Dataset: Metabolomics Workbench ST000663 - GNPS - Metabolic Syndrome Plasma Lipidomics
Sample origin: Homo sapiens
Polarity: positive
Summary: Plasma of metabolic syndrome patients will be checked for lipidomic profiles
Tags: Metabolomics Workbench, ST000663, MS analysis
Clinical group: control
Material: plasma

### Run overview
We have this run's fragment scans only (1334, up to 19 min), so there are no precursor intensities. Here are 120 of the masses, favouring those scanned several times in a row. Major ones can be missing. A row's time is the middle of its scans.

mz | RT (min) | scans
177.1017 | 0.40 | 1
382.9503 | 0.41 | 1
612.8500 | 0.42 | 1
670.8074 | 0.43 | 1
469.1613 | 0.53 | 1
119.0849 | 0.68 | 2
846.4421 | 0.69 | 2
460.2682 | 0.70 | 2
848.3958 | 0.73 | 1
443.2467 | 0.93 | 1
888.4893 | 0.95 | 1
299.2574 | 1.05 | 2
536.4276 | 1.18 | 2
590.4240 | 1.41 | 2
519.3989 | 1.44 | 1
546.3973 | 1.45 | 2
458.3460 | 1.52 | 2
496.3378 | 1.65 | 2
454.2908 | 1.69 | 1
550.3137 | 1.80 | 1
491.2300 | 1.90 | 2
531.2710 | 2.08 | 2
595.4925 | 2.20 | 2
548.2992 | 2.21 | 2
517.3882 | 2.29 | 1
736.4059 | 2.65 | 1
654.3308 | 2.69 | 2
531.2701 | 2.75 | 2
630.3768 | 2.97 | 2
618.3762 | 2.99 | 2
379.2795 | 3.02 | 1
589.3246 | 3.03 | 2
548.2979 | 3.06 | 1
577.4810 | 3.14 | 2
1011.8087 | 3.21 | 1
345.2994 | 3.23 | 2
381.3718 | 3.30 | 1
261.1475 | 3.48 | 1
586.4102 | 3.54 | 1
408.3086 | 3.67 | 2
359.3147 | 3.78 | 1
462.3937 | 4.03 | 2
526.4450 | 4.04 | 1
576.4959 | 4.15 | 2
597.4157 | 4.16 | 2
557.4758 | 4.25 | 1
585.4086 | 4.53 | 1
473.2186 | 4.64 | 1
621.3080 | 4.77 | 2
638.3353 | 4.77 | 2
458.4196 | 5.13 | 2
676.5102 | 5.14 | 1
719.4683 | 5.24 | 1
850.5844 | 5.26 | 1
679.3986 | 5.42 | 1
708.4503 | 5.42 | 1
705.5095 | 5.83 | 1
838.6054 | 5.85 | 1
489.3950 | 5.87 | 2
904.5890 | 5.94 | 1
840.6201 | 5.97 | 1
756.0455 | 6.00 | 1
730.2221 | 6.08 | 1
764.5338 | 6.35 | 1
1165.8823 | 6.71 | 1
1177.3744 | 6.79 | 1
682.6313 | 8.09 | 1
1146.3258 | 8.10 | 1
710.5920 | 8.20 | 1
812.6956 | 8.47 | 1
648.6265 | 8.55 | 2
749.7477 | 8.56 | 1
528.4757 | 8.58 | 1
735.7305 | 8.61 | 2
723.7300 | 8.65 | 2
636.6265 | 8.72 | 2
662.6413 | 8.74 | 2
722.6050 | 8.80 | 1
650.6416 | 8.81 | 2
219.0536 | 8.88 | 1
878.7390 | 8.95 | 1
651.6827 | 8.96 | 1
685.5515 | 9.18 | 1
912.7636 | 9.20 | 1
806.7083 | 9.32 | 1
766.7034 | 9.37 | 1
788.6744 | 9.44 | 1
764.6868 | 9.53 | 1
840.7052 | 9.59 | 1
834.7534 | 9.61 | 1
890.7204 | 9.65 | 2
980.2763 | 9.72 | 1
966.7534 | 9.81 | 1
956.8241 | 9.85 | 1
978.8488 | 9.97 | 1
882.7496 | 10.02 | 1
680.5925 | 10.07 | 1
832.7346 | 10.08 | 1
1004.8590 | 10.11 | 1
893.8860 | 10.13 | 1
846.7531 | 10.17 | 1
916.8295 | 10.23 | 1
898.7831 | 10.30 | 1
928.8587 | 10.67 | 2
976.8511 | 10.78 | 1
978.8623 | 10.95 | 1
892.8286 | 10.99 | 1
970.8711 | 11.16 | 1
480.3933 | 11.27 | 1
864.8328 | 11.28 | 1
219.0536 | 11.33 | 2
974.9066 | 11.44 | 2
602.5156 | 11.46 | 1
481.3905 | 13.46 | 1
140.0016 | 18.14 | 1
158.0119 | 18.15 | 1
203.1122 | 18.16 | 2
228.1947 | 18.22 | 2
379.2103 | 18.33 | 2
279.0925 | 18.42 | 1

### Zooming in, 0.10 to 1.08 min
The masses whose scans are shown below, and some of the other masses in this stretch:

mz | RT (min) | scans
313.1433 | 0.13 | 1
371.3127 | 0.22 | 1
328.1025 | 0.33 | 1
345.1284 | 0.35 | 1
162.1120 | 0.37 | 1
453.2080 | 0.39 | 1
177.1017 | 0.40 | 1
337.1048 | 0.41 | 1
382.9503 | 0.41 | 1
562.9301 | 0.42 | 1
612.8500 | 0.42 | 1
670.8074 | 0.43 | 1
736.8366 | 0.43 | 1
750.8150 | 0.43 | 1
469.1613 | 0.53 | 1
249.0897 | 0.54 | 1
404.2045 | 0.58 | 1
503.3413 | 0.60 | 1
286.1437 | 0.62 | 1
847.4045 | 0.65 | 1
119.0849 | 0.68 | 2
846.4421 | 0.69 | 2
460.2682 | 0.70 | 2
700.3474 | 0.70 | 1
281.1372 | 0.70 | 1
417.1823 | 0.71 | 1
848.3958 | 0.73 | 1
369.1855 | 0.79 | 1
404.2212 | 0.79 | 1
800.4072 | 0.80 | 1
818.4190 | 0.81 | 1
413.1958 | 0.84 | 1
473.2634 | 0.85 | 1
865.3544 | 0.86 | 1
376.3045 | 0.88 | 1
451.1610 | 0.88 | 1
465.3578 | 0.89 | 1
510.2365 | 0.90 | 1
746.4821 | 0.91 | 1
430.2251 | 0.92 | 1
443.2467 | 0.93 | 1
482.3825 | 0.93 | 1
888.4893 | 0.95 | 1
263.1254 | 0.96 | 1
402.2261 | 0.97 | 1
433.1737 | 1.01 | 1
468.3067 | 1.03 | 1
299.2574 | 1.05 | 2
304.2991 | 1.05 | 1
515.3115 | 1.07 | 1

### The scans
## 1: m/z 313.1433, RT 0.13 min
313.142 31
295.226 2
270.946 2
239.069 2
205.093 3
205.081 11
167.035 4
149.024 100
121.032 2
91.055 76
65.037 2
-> [M+H]+ of C19H20O4: Benzyl butyl phthalate, CCCCOC(=O)c1ccccc1C(=O)OCc1ccccc1, or an isomer much like it. Class: Benzene and substituted derivatives.
Ranked candidates for C19H20O4 [M+H]+:
  Benzyl butyl phthalate, CCCCOC(=O)c1ccccc1C(=O)OCc1ccccc1, p=0.42
  none of these, p=0.58
Fragment ions:
  91.055: C7H7+
  149.024: C8H5O3+
  313.142: C19H21O4+ (precursor)

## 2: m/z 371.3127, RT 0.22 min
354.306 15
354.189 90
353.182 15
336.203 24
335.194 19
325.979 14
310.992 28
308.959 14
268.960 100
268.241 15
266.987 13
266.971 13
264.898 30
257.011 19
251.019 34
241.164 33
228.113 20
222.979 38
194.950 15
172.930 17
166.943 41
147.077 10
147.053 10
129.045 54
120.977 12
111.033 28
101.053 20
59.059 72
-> Fragments with one fitting formula: 129.045 C8H5N2+, 59.059 C2H7N2+.

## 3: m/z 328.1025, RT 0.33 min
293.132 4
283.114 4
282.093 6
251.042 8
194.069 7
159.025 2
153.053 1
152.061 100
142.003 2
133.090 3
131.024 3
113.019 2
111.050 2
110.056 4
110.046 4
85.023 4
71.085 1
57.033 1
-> Tentative composition C14H18NO8+. This ion alone may not settle the call.

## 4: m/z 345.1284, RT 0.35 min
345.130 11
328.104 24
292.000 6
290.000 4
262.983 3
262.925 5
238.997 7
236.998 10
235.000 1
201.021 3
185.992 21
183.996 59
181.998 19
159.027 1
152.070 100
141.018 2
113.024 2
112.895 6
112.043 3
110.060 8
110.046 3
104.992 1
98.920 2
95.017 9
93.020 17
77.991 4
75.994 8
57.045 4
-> Tentatively Acetaminophen glucuronide, CC(=O)Nc1ccc(OC2OC(C(=O)O)C(O)C(O)C2O)cc1 or a related isomer (C14H17NO8, [M+NH4]+). Class: Organooxygen compounds.
Fragment ions:
  57.045: C2H5N2+
  110.060: C6H8NO+
  152.070: C8H10NO2+
  328.104: C14H18NO8+ loss of NH3
  345.130: C14H21N2O8+ (precursor)

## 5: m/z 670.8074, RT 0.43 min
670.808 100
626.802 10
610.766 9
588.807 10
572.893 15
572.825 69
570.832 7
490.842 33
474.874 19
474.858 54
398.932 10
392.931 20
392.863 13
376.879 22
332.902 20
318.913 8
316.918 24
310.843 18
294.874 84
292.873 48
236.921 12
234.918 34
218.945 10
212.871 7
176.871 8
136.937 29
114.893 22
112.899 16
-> Reads as inorganic or metal-containing ion.

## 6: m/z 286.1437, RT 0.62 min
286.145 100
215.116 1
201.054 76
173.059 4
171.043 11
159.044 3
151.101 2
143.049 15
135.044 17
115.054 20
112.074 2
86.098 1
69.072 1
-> Level 2: Piperine | C17H19NO3 | [M+H]+ | C1CCCN(C(=O)C=CC=Cc2ccc3c(c2)OCO3)C1. (Alkaloids and derivatives).
Fragment ions:
  115.054: C9H7+
  135.044: C8H7O2+
  143.049: C10H7O+
  159.044: C10H7O2+
  171.043: C11H7O2+
  173.059: C11H9O2+
  201.054: C12H9O3+ loss of C5H11N
  286.145: C17H20NO3+ (precursor)

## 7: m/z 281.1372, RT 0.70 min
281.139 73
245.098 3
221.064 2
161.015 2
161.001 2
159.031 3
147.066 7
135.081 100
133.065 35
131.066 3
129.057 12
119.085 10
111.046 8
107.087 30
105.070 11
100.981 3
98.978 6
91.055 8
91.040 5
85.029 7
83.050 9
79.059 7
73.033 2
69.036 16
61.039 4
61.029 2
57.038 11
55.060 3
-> Composition C15H21O5+; not identified further.
Fragment ions:
  85.029: C4H5O2+
  91.040: C3H7O3+
  91.055: C7H7+
  105.070: C8H9+
  119.085: C9H11+
  133.065: C9H9O+
  135.081: C9H11O+
  147.066: C6H11O4+
  281.139: C15H21O5+ (precursor)

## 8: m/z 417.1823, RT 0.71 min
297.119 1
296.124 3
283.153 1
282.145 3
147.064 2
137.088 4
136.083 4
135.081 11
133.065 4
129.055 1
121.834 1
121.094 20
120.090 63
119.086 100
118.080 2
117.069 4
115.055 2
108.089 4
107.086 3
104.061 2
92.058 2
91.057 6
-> Ranked ion formulas (unconfirmed): C22H29N2O4S+, score 0.28. Fragments with one fitting formula: 135.081 C9H11O+, 119.086 C9H11+.

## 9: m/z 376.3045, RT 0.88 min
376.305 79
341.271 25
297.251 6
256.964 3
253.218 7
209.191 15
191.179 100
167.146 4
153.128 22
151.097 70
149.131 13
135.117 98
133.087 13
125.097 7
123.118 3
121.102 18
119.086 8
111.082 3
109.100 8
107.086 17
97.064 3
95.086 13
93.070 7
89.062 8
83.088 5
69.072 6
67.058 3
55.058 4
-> Tentative composition C20H42NO5+.
Fragment ions:
  93.070: C7H9+
  95.086: C7H11+
  107.086: C8H11+
  109.100: C8H13+
  119.086: C9H11+
  121.102: C9H13+
  125.097: C8H13O+
  135.117: C10H15+
  151.097: C6H15O4+
  153.128: C10H17O+
  191.179: C14H23+
  376.305: C20H42NO5+ (precursor)

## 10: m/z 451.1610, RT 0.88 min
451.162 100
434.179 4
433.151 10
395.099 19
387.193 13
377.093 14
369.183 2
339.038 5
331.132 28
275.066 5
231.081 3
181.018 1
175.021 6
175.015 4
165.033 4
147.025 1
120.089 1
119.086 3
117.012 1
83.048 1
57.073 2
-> Neutral losses: H2O to 433.151, C4H8 to 395.099. Fragments with one fitting formula: 119.086 C9H11+.

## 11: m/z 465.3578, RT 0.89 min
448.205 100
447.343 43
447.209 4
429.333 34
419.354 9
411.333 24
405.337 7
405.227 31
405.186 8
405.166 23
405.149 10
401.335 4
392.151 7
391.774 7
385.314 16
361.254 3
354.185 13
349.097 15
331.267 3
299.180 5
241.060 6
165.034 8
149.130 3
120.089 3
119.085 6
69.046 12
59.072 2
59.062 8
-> Tentative composition C28H49O5+. A better scan would help confirm this.

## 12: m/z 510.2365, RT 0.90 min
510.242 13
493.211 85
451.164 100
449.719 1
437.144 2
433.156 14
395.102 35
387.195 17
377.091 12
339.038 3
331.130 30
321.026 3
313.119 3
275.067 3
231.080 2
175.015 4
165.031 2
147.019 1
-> Likely formula C22H38O8P2 ([M+NH4]+, ion C22H42NO8P2+). A better scan would help confirm this.
Fragment ions:
  175.015: C6H8O4P+
  395.102: C15H25O8P2+
  433.156: C19H31O7P2+
  451.164: C19H33O8P2+ loss of C3H9N
  493.211: C22H39O8P2+ loss of NH3
  510.242: C22H42NO8P2+ (precursor)

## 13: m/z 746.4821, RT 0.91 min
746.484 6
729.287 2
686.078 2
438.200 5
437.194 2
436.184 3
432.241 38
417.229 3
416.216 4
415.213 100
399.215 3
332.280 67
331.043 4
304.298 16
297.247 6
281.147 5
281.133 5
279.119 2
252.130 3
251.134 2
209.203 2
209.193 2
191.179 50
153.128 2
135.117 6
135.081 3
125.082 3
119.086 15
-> Fragments with one fitting formula: 135.117 C10H15+, 119.086 C9H11+.

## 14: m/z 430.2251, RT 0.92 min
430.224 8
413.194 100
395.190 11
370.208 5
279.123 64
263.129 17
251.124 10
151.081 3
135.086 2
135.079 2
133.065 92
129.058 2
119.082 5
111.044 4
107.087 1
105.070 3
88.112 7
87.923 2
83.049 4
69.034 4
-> Neutral losses: H2O + NH3 to 395.190. Fragments with one fitting formula: 88.112 C5H14N+.

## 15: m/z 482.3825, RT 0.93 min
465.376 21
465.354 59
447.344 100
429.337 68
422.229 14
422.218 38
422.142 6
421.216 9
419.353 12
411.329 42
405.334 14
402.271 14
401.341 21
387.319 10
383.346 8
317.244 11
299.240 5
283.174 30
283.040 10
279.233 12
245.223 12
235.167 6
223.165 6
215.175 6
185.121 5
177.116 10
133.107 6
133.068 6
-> Tentative composition C28H52NO5+. This ion alone may not settle the call.

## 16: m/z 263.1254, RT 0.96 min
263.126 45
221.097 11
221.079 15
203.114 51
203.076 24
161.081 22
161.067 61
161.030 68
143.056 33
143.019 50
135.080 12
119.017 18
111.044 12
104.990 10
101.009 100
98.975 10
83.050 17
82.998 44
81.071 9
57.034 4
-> Tentative composition C15H19O4+. A better scan would help confirm this. Some main peaks are unassigned, so the spectrum may be mixed.

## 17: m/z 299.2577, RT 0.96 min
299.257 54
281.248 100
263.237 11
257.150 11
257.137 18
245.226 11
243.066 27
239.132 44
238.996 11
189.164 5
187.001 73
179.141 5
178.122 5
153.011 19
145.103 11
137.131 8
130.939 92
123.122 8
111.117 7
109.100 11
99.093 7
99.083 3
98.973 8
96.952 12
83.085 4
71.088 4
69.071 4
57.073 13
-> Tentative composition C18H35O3+. Some main peaks are unassigned, so the spectrum may be mixed.

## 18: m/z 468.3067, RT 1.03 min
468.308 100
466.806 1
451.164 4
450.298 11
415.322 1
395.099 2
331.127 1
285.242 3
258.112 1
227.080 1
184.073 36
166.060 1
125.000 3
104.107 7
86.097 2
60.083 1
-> LPC 14:0, C22H46NO7P, [M+H]+; lysophosphatidylcholine by its class-specific fragments.
Fragment ions:
  86.097: C5H12N+
  104.107: C5H14NO+
  125.000: C2H6O4P+
  184.073: C5H15NO4P+
  285.242: C17H33O3+
  450.298: C22H45NO6P+ loss of H2O
  468.308: C22H47NO7P+ (precursor)

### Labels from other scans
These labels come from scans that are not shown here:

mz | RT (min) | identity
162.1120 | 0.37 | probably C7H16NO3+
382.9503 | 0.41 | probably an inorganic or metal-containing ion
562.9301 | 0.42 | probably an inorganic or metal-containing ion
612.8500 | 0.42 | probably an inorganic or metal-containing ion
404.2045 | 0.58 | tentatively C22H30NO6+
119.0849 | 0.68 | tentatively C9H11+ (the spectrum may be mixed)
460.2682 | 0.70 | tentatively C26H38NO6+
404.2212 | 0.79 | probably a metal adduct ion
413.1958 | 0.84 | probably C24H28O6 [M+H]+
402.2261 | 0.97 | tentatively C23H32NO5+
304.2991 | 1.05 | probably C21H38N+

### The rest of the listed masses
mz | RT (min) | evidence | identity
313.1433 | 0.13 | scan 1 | Benzyl butyl phthalate or an isomer, C19H20O4 [M+H]+, usually a lab contaminant
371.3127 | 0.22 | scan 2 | unassigned
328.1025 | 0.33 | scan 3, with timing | probably [M+H]+ of the molecule that gives 345.1284 (tentatively Acetaminophen glucuronide or an isomer)
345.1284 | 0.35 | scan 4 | tentatively Acetaminophen glucuronide or an isomer, C14H17NO8 [M+NH4]+
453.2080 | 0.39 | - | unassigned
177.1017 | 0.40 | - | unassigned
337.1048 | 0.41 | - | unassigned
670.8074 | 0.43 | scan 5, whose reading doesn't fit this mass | unassigned
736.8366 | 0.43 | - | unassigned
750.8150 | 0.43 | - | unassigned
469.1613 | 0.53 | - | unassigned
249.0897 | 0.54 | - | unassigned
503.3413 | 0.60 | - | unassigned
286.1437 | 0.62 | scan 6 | putatively Piperine, C17H19NO3 [M+H]+
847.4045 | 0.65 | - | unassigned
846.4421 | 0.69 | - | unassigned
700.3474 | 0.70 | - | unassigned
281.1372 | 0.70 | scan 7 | C15H21O5+
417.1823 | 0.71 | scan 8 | unassigned
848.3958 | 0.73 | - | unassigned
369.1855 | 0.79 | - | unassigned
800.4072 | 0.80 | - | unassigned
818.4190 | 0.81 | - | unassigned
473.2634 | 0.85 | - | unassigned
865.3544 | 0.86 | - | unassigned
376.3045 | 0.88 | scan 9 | tentatively C20H42NO5+
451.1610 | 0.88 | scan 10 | unassigned
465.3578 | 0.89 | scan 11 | tentatively C28H49O5+
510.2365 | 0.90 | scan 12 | probably C22H38O8P2 [M+NH4]+
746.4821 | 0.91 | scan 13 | unassigned
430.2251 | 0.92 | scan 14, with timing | probably [M+NH4]+ of the molecule that gives 413.1958 (C24H28O6)
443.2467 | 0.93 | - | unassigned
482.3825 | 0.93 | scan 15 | tentatively C28H52NO5+
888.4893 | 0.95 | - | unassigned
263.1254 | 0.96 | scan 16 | tentatively C15H19O4+ (the spectrum may be mixed)
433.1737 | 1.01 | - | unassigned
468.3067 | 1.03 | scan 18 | LPC 14:0, C22H46NO7P [M+H]+
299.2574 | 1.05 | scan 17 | tentatively C18H35O3+ (the spectrum may be mixed)
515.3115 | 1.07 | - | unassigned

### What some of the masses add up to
- At 0.35 min, 2 masses probably come from one molecule, tentatively Acetaminophen glucuronide or an isomer (C14H17NO8): 345.1284 [M+NH4]+ and 328.1025 [M+H]+.
- At 0.84 min, 2 masses probably come from one molecule, C24H28O6: 413.1958 [M+H]+ and 430.2251 [M+NH4]+.